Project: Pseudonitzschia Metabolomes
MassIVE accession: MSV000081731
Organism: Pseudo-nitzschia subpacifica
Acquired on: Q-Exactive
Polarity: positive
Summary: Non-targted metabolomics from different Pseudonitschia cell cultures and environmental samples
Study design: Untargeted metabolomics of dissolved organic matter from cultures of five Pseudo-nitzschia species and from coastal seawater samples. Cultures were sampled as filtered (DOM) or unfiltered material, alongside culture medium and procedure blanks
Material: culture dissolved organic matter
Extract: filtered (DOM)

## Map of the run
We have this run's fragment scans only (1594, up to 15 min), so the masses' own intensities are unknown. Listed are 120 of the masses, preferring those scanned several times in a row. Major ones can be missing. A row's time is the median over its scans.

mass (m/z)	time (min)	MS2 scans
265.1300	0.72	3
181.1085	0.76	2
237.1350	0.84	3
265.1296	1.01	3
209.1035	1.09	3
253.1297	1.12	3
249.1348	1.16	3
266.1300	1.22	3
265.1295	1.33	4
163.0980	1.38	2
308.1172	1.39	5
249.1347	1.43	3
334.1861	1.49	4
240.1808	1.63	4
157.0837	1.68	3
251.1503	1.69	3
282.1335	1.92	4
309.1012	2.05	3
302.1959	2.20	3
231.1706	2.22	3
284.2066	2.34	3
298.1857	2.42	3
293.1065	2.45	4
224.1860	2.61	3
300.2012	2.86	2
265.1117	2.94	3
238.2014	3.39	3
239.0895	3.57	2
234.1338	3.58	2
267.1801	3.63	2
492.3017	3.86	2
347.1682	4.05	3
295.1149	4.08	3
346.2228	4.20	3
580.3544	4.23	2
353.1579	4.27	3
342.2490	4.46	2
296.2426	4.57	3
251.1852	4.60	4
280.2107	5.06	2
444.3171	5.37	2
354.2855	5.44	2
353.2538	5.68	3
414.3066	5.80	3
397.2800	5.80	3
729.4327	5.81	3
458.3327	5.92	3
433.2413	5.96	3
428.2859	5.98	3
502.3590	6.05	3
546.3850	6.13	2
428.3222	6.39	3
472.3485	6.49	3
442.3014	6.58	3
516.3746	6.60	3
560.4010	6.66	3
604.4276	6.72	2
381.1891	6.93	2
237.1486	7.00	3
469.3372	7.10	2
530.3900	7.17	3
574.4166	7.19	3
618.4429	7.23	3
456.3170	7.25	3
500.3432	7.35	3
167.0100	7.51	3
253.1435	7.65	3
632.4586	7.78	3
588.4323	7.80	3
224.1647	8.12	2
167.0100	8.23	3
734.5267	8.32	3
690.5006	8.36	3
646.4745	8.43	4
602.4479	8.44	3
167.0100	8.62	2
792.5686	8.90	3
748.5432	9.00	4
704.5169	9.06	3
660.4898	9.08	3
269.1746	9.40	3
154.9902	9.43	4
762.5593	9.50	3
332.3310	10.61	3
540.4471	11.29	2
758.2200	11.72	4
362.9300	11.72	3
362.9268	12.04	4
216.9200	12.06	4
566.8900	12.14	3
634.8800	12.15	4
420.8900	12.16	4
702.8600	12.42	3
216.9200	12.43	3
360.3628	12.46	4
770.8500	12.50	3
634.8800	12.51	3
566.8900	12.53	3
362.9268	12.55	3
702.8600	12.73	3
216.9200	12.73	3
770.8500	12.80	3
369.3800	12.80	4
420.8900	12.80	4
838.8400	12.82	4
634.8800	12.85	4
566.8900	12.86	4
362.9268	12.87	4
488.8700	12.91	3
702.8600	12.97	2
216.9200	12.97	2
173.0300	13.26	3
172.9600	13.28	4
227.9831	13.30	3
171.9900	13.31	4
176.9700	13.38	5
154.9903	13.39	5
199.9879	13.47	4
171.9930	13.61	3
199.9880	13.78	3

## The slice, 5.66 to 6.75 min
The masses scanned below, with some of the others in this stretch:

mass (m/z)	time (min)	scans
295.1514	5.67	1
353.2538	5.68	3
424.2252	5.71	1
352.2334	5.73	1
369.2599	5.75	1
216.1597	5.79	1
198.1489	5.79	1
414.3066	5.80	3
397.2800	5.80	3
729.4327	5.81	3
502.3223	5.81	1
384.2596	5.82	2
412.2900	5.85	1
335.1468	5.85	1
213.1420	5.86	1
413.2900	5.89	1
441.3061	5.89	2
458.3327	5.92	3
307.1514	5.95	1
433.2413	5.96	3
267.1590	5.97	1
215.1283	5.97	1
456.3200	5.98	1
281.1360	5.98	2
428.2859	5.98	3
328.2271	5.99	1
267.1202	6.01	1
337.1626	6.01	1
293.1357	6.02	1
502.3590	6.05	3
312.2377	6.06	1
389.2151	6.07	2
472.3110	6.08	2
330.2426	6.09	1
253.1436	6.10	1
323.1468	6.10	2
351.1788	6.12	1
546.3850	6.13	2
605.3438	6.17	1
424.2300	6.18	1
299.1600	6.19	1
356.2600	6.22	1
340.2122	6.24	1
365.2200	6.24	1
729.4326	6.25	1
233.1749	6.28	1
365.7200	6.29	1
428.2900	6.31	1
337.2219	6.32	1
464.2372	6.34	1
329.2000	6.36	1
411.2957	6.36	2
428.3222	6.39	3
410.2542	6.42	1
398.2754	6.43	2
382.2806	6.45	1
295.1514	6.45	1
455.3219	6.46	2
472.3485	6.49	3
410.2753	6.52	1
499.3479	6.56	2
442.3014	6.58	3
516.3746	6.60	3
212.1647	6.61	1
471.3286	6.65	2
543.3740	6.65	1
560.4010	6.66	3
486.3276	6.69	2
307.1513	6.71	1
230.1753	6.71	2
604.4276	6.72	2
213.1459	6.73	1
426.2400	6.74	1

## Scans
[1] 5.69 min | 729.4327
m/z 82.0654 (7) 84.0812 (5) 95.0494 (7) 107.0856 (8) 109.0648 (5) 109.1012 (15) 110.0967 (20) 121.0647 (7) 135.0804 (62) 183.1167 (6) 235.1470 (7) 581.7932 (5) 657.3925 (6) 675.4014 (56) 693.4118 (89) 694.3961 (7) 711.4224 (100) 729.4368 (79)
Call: Likely formula C40H60N2O10 ([M+H]+, ion C40H61N2O10+).
Peak formulas, by exact mass:
- 82.0654: C5H8N+
- 84.0812: C5H10N+
- 95.0494: C6H7O+
- 107.0856: C8H11+
- 109.0648: C7H9O+
- 109.1012: C8H13+
- 110.0967: C7H12N+
- 121.0647: C8H9O+
- 135.0804: C9H11O+
- 183.1167: C14H15+
- 657.3925: C40H53N2O6+
- 675.4014: C40H55N2O7+ (loss of 3 H2O)
- 693.4118: C40H57N2O8+ (loss of 2 H2O)
- 694.3961: C40H56NO9+ (loss of H2O + NH3)
- 711.4224: C40H59N2O9+ (loss of H2O)
- 729.4368: precursor

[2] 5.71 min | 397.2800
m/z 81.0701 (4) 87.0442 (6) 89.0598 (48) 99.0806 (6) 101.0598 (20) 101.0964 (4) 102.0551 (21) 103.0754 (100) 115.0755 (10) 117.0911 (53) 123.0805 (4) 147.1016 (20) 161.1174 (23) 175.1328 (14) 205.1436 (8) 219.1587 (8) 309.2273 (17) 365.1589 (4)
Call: Likely formula C19H40O8 ([M+H]+, ion C19H41O8+). Likely class: Organooxygen compounds.
Peak formulas, by exact mass:
- 81.0701: C6H9+
- 87.0442: C4H7O2+
- 89.0598: C4H9O2+
- 99.0806: C6H11O+
- 101.0598: C5H9O2+
- 101.0964: C6H13O+
- 103.0754: C5H11O2+
- 115.0755: C6H11O2+
- 117.0911: C6H13O2+
- 123.0805: C8H11O+
- 147.1016: C7H15O3+
- 161.1174: C8H17O3+
- 175.1328: C9H19O3+
- 205.1436: C10H21O4+
- 219.1587: C11H23O4+
- 309.2273: C15H33O6+ (loss of C4H8O2)

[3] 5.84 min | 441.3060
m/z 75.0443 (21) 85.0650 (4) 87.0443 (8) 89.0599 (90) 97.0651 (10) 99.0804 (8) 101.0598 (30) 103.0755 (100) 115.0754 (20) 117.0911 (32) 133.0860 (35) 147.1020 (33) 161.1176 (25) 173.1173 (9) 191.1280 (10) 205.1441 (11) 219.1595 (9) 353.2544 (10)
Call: Likely formula C21H44O9 ([M+H]+, ion C21H45O9+).
Peak formulas, by exact mass:
- 75.0443: C3H7O2+
- 85.0650: C5H9O+
- 87.0443: C4H7O2+
- 89.0599: C4H9O2+
- 97.0651: C6H9O+
- 99.0804: C6H11O+
- 101.0598: C5H9O2+
- 103.0755: C5H11O2+
- 115.0754: C6H11O2+
- 117.0911: C6H13O2+
- 133.0860: C6H13O3+
- 147.1020: C7H15O3+
- 161.1176: C8H17O3+
- 173.1173: C9H17O3+
- 191.1280: C9H19O4+
- 205.1441: C10H21O4+
- 219.1595: C11H23O4+
- 353.2544: C17H37O7+ (loss of C4H8O2)

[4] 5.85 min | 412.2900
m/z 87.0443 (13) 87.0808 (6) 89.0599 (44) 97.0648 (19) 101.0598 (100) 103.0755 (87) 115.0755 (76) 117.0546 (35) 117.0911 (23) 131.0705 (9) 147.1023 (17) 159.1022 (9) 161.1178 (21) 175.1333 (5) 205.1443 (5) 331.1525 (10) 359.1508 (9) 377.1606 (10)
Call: Likely formula C19H38O8 ([M+NH4]+, ion C19H42NO8+).
Peak formulas, by exact mass:
- 87.0443: C4H7O2+
- 87.0808: C5H11O+
- 89.0599: C4H9O2+
- 97.0648: C6H9O+
- 101.0598: C5H9O2+
- 103.0755: C5H11O2+
- 115.0755: C6H11O2+
- 117.0546: C5H9O3+
- 117.0911: C6H13O2+
- 131.0705: C6H11O3+
- 147.1023: C7H15O3+
- 159.1022: C8H15O3+
- 161.1178: C8H17O3+
- 175.1333: C9H19O3+
- 205.1443: C10H21O4+

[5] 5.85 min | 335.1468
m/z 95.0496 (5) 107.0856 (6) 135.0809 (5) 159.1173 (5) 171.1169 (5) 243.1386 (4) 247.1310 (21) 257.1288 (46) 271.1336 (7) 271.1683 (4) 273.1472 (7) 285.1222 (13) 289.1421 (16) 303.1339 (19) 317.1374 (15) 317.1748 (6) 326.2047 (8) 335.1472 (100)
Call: Likely formula C16H24O6 ([M+Na]+, ion C16H24NaO6+).

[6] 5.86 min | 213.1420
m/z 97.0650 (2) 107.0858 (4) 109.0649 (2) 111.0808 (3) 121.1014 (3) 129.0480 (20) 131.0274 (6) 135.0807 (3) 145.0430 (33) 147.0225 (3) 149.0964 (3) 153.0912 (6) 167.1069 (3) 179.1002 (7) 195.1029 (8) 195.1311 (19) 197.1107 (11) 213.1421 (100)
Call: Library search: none. No confident formula. Precursor loses H2O to 195.1311. Small ions: 121.1014 C9H13+, 107.0858 C8H11+.

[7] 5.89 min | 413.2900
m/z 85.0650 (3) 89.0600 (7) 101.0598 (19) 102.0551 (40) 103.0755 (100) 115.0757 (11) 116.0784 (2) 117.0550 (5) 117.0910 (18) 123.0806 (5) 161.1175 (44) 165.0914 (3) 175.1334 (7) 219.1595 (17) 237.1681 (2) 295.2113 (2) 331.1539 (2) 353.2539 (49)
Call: Best ion formula, uncertain: C23H41O6+.
Peak formulas, by exact mass:
- 101.0598: C5H9O2+
- 103.0755: C5H11O2+
- 115.0757: C6H11O2+
- 117.0550: C5H9O3+
- 117.0910: C6H13O2+
- 123.0806: C8H11O+
- 161.1175: C8H17O3+
- 175.1334: C9H19O3+
- 219.1595: C11H23O4+

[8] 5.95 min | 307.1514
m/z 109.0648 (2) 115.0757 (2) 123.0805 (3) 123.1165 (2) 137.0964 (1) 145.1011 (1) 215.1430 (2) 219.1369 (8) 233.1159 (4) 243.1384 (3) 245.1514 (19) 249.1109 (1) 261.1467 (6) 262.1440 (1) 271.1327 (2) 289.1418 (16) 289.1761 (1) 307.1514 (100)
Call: Likely formula C15H24O5 ([M+Na]+, ion C15H24NaO5+).
Peak formulas, by exact mass:
- 109.0648: C7H9O+
- 115.0757: C6H11O2+
- 123.0805: C8H11O+
- 123.1165: C9H15+
- 137.0964: C9H13O+
- 145.1011: C11H13+
- 215.1430: C15H19O+
- 233.1159: C12H18NaO3+ (loss of C3H6O2)
- 245.1514: C14H22NaO2+ (loss of CH2O3)
- 249.1109: C12H18NaO4+ (loss of C3H6O)
- 261.1467: C14H22NaO3+ (loss of CH2O2)
- 289.1418: C15H22NaO4+ (loss of H2O)
- 307.1514: precursor

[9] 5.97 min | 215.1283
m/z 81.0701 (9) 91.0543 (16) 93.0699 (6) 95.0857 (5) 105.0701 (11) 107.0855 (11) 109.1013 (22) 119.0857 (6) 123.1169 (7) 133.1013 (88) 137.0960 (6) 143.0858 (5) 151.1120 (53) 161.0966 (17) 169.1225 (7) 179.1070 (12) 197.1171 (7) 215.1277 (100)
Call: Tentatively the lipid FA 11:2;O2 (C11H18O4, [M+H]+).
Peak formulas, by exact mass:
- 81.0701: C6H9+
- 91.0543: C7H7+
- 93.0699: C7H9+
- 95.0857: C7H11+
- 105.0701: C8H9+
- 107.0855: C8H11+
- 109.1013: C8H13+
- 119.0857: C9H11+
- 123.1169: C9H15+ (loss of C2H4O4)
- 133.1013: C10H13+
- 137.0960: C9H13O+ (loss of C2H6O3)
- 143.0858: C11H11+
- 151.1120: C10H15O+ (loss of CH2O2 + H2O)
- 161.0966: C11H13O+ (loss of 3 H2O)
- 169.1225: C10H17O2+ (loss of CH2O2)
- 179.1070: C11H15O2+ (loss of 2 H2O)
- 197.1171: C11H17O3+ (loss of H2O)
- 215.1277: precursor

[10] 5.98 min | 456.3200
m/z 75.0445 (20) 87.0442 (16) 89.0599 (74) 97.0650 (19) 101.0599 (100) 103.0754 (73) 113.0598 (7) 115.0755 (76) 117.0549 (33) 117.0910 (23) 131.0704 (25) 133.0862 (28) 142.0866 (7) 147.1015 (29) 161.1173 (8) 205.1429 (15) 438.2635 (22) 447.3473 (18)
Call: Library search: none. No confident formula. Small ions: 161.1173 C8H17O3+, 147.1015 C7H15O3+, 142.0866 C7H12NO2+, 133.0862 C6H13O3+, 131.0704 C6H11O3+, 117.0910 C6H13O2+, 117.0549 C5H9O3+, 115.0755 C6H11O2+, 113.0598 C6H9O2+, 103.0754 C5H11O2+, 101.0599 C5H9O2+, 97.0650 C6H9O+, 89.0599 C4H9O2+, 87.0442 C4H7O2+, 75.0445 C3H7O2+.

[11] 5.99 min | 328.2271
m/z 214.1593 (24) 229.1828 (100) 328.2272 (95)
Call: Best ion formula, uncertain: C21H30NO2+.
Peak formulas, by exact mass:
- 214.1593: C15H20N+
- 229.1828: C16H23N+•
- 328.2272: precursor

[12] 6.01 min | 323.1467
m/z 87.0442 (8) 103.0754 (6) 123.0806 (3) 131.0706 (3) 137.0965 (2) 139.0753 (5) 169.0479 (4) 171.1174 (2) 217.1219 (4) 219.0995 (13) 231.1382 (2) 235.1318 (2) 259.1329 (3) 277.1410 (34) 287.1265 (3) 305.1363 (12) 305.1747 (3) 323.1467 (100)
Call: Best ion formula, uncertain: C15H24NaO6+. A better scan would help confirm this.
Peak formulas, by exact mass:
- 87.0442: C4H7O2+
- 103.0754: C5H11O2+
- 123.0806: C8H11O+
- 131.0706: C6H11O3+
- 137.0965: C9H13O+
- 139.0753: C8H11O2+
- 169.0479: C6H10NaO4+
- 171.1174: C13H15+
- 217.1219: C14H17O2+
- 219.0995: C11H16NaO3+
- 231.1382: C15H19O2+
- 277.1410: C14H22NaO4+ (loss of CH2O2)
- 305.1363: C15H22NaO5+ (loss of H2O)
- 323.1467: precursor

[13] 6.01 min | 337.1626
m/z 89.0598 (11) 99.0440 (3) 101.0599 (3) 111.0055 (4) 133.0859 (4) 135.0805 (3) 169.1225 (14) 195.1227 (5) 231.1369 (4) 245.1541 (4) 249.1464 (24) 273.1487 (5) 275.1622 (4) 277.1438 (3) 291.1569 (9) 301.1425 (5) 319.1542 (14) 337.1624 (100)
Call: Likely formula C16H26O6 ([M+Na]+, ion C16H26NaO6+).
Peak formulas, by exact mass:
- 89.0598: C4H9O2+
- 99.0440: C5H7O2+
- 101.0599: C5H9O2+
- 111.0055: C3H4NaO3+
- 133.0859: C6H13O3+
- 135.0805: C9H11O+
- 169.1225: C10H17O2+
- 195.1227: C8H19O5+
- 245.1541: C16H21O2+
- 249.1464: C13H22NaO3+ (loss of C3H4O3)
- 275.1622: C15H24NaO3+ (loss of CH2O3)
- 277.1438: C16H21O4+
- 291.1569: C15H24NaO4+ (loss of CH2O2)
- 337.1624: precursor

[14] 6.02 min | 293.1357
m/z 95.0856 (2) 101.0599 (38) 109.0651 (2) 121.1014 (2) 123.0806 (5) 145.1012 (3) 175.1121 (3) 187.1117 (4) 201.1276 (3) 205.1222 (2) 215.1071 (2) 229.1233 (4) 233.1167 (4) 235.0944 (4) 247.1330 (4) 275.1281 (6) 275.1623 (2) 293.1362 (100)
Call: Best ion formula, uncertain: C14H22NaO5+.
Peak formulas, by exact mass:
- 95.0856: C7H11+
- 101.0599: C5H9O2+
- 109.0651: C7H9O+
- 121.1014: C9H13+
- 123.0806: C8H11O+
- 145.1012: C11H13+
- 175.1121: C12H15O+
- 187.1117: C13H15O+
- 201.1276: C14H17O+
- 205.1222: C13H17O2+
- 215.1071: C14H15O2+
- 233.1167: C14H17O3+
- 235.0944: C11H16NaO4+ (loss of C3H6O)
- 293.1362: precursor

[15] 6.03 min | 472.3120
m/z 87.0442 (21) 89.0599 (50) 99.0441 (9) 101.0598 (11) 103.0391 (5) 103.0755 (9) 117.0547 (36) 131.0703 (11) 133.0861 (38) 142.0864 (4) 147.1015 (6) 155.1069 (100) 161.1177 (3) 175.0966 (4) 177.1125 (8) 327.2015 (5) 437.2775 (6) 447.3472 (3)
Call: Likely formula C21H42O10 ([M+NH4]+, ion C21H46NO10+).
Peak formulas, by exact mass:
- 87.0442: C4H7O2+
- 89.0599: C4H9O2+
- 99.0441: C5H7O2+
- 101.0598: C5H9O2+
- 103.0391: C4H7O3+
- 103.0755: C5H11O2+
- 117.0547: C5H9O3+
- 131.0703: C6H11O3+
- 133.0861: C6H13O3+
- 147.1015: C7H15O3+
- 155.1069: C9H15O2+
- 177.1125: C8H17O4+
- 327.2015: C14H31O8+

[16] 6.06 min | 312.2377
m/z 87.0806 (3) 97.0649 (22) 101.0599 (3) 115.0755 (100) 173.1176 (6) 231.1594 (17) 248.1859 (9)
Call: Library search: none. No confident formula. Small ions: 97.0649 C6H9O+.

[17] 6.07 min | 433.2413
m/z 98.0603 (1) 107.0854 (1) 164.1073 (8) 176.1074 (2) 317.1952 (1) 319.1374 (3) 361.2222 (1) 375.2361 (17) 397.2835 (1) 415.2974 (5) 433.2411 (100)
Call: Likely formula C19H38O9 ([M+Na]+, ion C19H38NaO9+). A better scan would help confirm this.
Chance of each structure for C19H38O9 [M+Na]+:
- 0.29 CCCCOCCOCCOCCOCCOCCOCCOCCC(=O)O
- 0.08 CCC(C)COCCOCCOCCOCCOCCOCCOCC(=O)O
- 0.63 something else
Peak formulas, by exact mass:
- 317.1952: C16H29O6+
- 319.1374: C12H24NaO8+
- 361.2222: C18H33O7+
- 375.2361: C17H36NaO7+ (loss of C2H2O2)
- 433.2411: precursor

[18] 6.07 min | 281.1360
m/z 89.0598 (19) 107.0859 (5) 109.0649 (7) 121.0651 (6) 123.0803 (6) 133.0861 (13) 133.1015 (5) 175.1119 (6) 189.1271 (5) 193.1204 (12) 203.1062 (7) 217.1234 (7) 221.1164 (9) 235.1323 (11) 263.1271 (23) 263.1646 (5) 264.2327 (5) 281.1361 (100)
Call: Likely formula C13H22O5 ([M+Na]+, ion C13H22NaO5+). A better scan would help confirm this.
Peak formulas, by exact mass:
- 89.0598: C4H9O2+
- 107.0859: C8H11+
- 109.0649: C7H9O+
- 121.0651: C8H9O+
- 123.0803: C8H11O+
- 133.0861: C6H13O3+
- 133.1015: C10H13+
- 175.1119: C12H15O+
- 189.1271: C13H17O+
- 193.1204: C10H18NaO2+ (loss of C3H4O3)
- 203.1062: C13H15O2+
- 281.1361: precursor

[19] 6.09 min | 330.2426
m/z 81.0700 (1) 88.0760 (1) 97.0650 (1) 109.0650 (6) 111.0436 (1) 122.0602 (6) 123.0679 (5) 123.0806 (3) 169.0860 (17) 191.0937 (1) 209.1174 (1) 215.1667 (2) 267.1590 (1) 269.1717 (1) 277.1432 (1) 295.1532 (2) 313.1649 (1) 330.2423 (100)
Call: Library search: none. No confident formula. Small ions: 123.0806 C8H11O+, 122.0602 C7H8NO+, 109.0650 C7H9O+, 81.0700 C6H9+.

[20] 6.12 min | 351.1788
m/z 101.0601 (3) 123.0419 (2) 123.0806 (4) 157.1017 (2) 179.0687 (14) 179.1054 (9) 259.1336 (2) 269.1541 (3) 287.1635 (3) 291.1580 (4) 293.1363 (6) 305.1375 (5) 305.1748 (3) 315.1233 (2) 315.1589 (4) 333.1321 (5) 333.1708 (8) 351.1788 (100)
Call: Best ion formula, uncertain: C19H27O6+. A better scan would help confirm this.
Peak formulas, by exact mass:
- 101.0601: C5H9O2+
- 123.0806: C8H11O+
- 157.1017: C12H13+
- 259.1336: C16H19O3+ (loss of C3H8O3)
- 269.1541: C18H21O2+
- 287.1635: C18H23O3+ (loss of CH2O2 + H2O)
- 305.1375: C17H21O5+ (loss of C2H6O)
- 305.1748: C18H25O4+ (loss of CH2O2)
- 315.1589: C19H23O4+ (loss of 2 H2O)
- 333.1708: C19H25O5+ (loss of H2O)
- 351.1788: precursor

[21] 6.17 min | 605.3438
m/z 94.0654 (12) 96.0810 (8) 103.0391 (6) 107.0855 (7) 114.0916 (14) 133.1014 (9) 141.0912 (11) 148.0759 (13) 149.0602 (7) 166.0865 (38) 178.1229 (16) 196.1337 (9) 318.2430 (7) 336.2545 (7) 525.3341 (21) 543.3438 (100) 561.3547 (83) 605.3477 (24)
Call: Best ion formula, uncertain: C32H49N2O9+.
Peak formulas, by exact mass:
- 94.0654: C6H8N+
- 96.0810: C6H10N+
- 103.0391: C4H7O3+
- 107.0855: C8H11+
- 114.0916: C6H12NO+
- 133.1014: C10H13+
- 141.0912: C8H13O2+
- 148.0759: C9H10NO+
- 149.0602: C9H9O2+
- 166.0865: C9H12NO2+
- 178.1229: C11H16NO+
- 196.1337: C11H18NO2+
- 318.2430: C20H32NO2+
- 336.2545: C20H34NO3+
- 525.3341: C31H45N2O5+ (loss of CH4O4)
- 543.3438: C31H47N2O6+ (loss of CH2O3)
- 561.3547: C31H49N2O7+ (loss of CO2)
- 605.3477: precursor

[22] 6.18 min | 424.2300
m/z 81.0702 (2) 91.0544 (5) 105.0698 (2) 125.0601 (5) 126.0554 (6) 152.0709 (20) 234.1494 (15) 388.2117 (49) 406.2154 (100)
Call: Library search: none. No confident formula. Small ions: 152.0709 C8H10NO2+, 126.0554 C6H8NO2+, 91.0544 C7H7+.

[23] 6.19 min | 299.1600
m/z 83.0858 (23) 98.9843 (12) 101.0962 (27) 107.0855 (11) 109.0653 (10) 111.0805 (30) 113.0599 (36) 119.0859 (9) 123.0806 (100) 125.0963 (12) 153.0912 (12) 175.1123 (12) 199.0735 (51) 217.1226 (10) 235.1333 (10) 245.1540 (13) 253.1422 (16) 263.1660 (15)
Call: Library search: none. No confident formula. Small ions: 125.0963 C8H13O+, 123.0806 C8H11O+, 119.0859 C9H11+, 113.0599 C6H9O2+, 111.0805 C7H11O+, 109.0653 C7H9O+, 107.0855 C8H11+, 101.0962 C6H13O+, 83.0858 C6H11+.

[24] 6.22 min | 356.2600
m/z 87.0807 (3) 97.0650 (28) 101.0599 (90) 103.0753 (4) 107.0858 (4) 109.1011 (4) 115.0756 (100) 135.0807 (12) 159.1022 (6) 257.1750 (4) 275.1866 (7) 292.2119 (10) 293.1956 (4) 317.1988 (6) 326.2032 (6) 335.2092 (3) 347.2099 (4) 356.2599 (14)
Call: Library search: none. Ranked ion formulas (unconfirmed): C23H34NO2+ 0.14. Small ions: 135.0807 C9H11O+, 115.0756 C6H11O2+, 101.0599 C5H9O2+, 97.0650 C6H9O+.

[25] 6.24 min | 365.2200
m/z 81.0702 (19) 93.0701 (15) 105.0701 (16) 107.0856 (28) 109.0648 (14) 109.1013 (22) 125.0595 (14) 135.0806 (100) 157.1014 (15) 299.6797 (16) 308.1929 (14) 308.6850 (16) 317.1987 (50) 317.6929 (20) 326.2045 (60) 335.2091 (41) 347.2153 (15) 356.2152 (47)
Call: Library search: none. No confident formula. Precursor loses CH2O to 335.2091. Small ions: 157.1014 C12H13+, 135.0806 C9H11O+, 109.1013 C8H13+, 109.0648 C7H9O+, 107.0856 C8H11+, 105.0701 C8H9+, 93.0701 C7H9+, 81.0702 C6H9+.

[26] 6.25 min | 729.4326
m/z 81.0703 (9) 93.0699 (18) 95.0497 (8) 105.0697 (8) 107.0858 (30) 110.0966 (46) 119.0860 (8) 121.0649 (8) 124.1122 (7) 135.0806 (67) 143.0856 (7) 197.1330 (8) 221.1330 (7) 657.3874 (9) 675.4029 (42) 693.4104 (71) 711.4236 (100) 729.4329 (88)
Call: Likely formula C40H60N2O10 ([M+H]+, ion C40H61N2O10+).
Peak formulas, by exact mass:
- 81.0703: C6H9+
- 93.0699: C7H9+
- 95.0497: C6H7O+
- 105.0697: C8H9+
- 107.0858: C8H11+
- 110.0966: C7H12N+
- 119.0860: C9H11+
- 121.0649: C8H9O+
- 124.1122: C8H14N+
- 135.0806: C9H11O+
- 143.0856: C11H11+
- 197.1330: C15H17+
- 221.1330: C17H17+
- 675.4029: C40H55N2O7+ (loss of 3 H2O)
- 693.4104: C40H57N2O8+ (loss of 2 H2O)
- 711.4236: C40H59N2O9+ (loss of H2O)
- 729.4329: precursor

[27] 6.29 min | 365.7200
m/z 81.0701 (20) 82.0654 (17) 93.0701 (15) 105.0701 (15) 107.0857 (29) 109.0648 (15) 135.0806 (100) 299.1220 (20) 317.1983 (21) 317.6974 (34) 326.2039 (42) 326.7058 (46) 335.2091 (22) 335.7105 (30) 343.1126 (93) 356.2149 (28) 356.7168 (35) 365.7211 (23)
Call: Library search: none. No confident formula. Precursor loses CH2O to 335.7105. Small ions: 135.0806 C9H11O+, 109.0648 C7H9O+, 107.0857 C8H11+, 105.0701 C8H9+, 93.0701 C7H9+, 82.0654 C5H8N+, 81.0701 C6H9+.

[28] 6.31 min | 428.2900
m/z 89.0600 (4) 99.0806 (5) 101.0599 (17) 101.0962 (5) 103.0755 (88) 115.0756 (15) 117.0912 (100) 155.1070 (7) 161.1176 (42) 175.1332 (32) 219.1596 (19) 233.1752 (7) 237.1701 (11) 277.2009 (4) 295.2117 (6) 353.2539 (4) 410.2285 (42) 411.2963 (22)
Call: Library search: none. No confident formula. Small ions: 161.1176 C8H17O3+, 155.1070 C9H15O2+, 117.0912 C6H13O2+, 115.0756 C6H11O2+, 103.0755 C5H11O2+, 101.0962 C6H13O+, 101.0599 C5H9O2+, 99.0806 C6H11O+.

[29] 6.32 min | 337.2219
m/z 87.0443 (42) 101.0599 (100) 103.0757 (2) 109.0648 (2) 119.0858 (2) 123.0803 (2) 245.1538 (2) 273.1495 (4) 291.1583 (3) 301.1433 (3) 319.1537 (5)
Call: Best ion formula, uncertain: C16H33O7+. Another ion of the same compound would help confirm this.
Peak formulas, by exact mass:
- 87.0443: C4H7O2+
- 101.0599: C5H9O2+

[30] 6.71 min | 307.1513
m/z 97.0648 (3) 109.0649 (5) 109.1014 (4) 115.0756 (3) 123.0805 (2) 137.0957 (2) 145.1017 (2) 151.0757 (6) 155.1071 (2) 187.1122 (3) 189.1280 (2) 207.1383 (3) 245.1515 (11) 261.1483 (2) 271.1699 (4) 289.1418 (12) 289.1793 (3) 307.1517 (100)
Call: Likely formula C15H24O5 ([M+Na]+, ion C15H24NaO5+).
Chance of each structure for C15H24O5 [M+Na]+:
- 0.10 Dihydroartemisinin, CC1CCC2C(C)C(O)OC3OC4(C)CCC1C32OO4
- 0.07 CC1CCC2C(C)C(O)OC3OCC4(C)CC1C32OO4
- 0.04 CC(C=O)C1CCC(C)C2CCC3(C)OOC12C(O)O3
- 0.79 something else
Peak formulas, by exact mass:
- 97.0648: C6H9O+
- 109.0649: C7H9O+
- 109.1014: C8H13+
- 115.0756: C6H11O2+
- 123.0805: C8H11O+
- 137.0957: C9H13O+
- 145.1017: C11H13+
- 151.0757: C9H11O2+
- 155.1071: C9H15O2+
- 187.1122: C13H15O+
- 189.1280: C13H17O+
- 207.1383: C13H19O2+
- 245.1515: C14H22NaO2+ (loss of CH2O3)
- 289.1418: C15H22NaO4+ (loss of H2O)
- 307.1517: precursor

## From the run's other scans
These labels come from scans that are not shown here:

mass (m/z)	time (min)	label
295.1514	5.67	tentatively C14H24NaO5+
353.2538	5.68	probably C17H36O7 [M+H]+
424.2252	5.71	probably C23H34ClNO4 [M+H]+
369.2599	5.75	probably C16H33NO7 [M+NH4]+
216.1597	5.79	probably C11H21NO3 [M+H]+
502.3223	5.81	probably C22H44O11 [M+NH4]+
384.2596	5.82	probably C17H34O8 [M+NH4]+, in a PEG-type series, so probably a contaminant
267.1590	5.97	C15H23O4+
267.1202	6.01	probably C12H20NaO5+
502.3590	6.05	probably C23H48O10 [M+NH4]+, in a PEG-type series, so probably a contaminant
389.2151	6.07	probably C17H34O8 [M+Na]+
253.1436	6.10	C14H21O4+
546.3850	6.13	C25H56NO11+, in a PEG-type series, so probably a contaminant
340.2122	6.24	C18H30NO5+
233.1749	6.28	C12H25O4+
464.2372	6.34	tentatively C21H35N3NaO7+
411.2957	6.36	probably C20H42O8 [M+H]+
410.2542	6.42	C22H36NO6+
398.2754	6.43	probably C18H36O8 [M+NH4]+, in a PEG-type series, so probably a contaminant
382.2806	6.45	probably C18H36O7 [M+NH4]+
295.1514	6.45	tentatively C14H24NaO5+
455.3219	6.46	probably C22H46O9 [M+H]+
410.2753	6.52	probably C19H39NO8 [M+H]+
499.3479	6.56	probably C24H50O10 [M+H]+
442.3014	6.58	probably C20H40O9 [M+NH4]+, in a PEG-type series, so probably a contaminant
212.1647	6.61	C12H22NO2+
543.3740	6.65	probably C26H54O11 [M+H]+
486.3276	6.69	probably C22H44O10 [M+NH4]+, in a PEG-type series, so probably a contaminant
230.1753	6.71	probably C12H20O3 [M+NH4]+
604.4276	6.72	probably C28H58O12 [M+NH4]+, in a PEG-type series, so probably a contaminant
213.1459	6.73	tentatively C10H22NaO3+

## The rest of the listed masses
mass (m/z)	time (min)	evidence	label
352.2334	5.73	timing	probably [M+H]+ of the molecule that gives 369.2599 (C16H33NO7)
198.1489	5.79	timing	probably [M+H-H2O]+ of the molecule that gives 216.1597 (C11H21NO3)
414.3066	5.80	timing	probably [M+NH4]+ of the molecule that gives 397.2800 (C19H40O8)
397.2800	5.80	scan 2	probably C19H40O8 [M+H]+
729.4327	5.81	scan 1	probably C40H60N2O10 [M+H]+
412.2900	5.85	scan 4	probably C19H38O8 [M+NH4]+
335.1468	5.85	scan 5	probably C16H24O6 [M+Na]+
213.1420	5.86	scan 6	unassigned
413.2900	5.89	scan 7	tentatively C23H41O6+
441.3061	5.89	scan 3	probably C21H44O9 [M+H]+
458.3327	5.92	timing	probably [M+NH4]+ of the molecule that gives 441.3061 (C21H44O9)
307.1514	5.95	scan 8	probably C15H24O5 [M+Na]+
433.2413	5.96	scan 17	probably C19H38O9 [M+Na]+
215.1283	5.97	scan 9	tentatively FA 11:2;O2, C11H18O4 [M+H]+
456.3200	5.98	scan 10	unassigned
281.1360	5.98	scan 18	probably C13H22O5 [M+Na]+
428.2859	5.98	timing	probably [M+NH4]+ of the molecule that gives 433.2413 (C19H38O9)
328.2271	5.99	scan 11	tentatively C21H30NO2+
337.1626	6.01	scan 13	probably C16H26O6 [M+Na]+
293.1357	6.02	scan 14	tentatively C14H22NaO5+
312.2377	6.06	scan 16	unassigned
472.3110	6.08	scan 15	probably C21H42O10 [M+NH4]+, in a PEG-type series, so probably a contaminant
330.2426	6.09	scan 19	unassigned
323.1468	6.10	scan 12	tentatively C15H24NaO6+
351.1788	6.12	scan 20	tentatively C19H27O6+
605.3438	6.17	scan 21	tentatively C32H49N2O9+
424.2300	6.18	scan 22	unassigned
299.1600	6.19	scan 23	unassigned
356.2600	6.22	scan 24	unassigned
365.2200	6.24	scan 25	unassigned
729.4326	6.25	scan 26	probably C40H60N2O10 [M+H]+
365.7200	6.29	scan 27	unassigned
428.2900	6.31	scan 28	unassigned
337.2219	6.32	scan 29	tentatively C16H33O7+
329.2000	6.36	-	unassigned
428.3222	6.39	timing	probably [M+NH4]+ of the molecule that gives 411.2957 (C20H42O8)
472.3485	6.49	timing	probably [M+NH4]+ of the molecule that gives 455.3219 (C22H46O9)
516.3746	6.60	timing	probably [M+NH4]+ of the molecule that gives 499.3479 (C24H50O10)
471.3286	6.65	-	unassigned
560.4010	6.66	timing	probably [M+NH4]+ of the molecule that gives 543.3740 (C26H54O11)
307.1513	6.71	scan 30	probably C15H24O5 [M+Na]+
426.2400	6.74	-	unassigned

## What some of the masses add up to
- At 5.75 min, 2 masses probably come from one molecule, C16H33NO7: 369.2599 [M+NH4]+ and 352.2334 [M+H]+.
- At 5.79 min, 2 masses probably come from one molecule, C11H21NO3: 216.1597 [M+H]+ and 198.1489 [M+H-H2O]+.
- At 5.80 min, 2 masses probably come from one molecule, C19H40O8: 397.2800 [M+H]+ and 414.3066 [M+NH4]+.
- At 5.89 min, 2 masses probably come from one molecule, C21H44O9: 441.3061 [M+H]+ and 458.3327 [M+NH4]+.
- At 5.96 min, 2 masses probably come from one molecule, C19H38O9: 433.2413 [M+Na]+ and 428.2859 [M+NH4]+.
- At 6.36 min, 2 masses probably come from one molecule, C20H42O8: 411.2957 [M+H]+ and 428.3222 [M+NH4]+.
- At 6.46 min, 2 masses probably come from one molecule, C22H46O9: 455.3219 [M+H]+ and 472.3485 [M+NH4]+.
- At 6.56 min, 2 masses probably come from one molecule, C24H50O10: 499.3479 [M+H]+ and 516.3746 [M+NH4]+.
- At 6.65 min, 2 masses probably come from one molecule, C26H54O11: 543.3740 [M+H]+ and 560.4010 [M+NH4]+.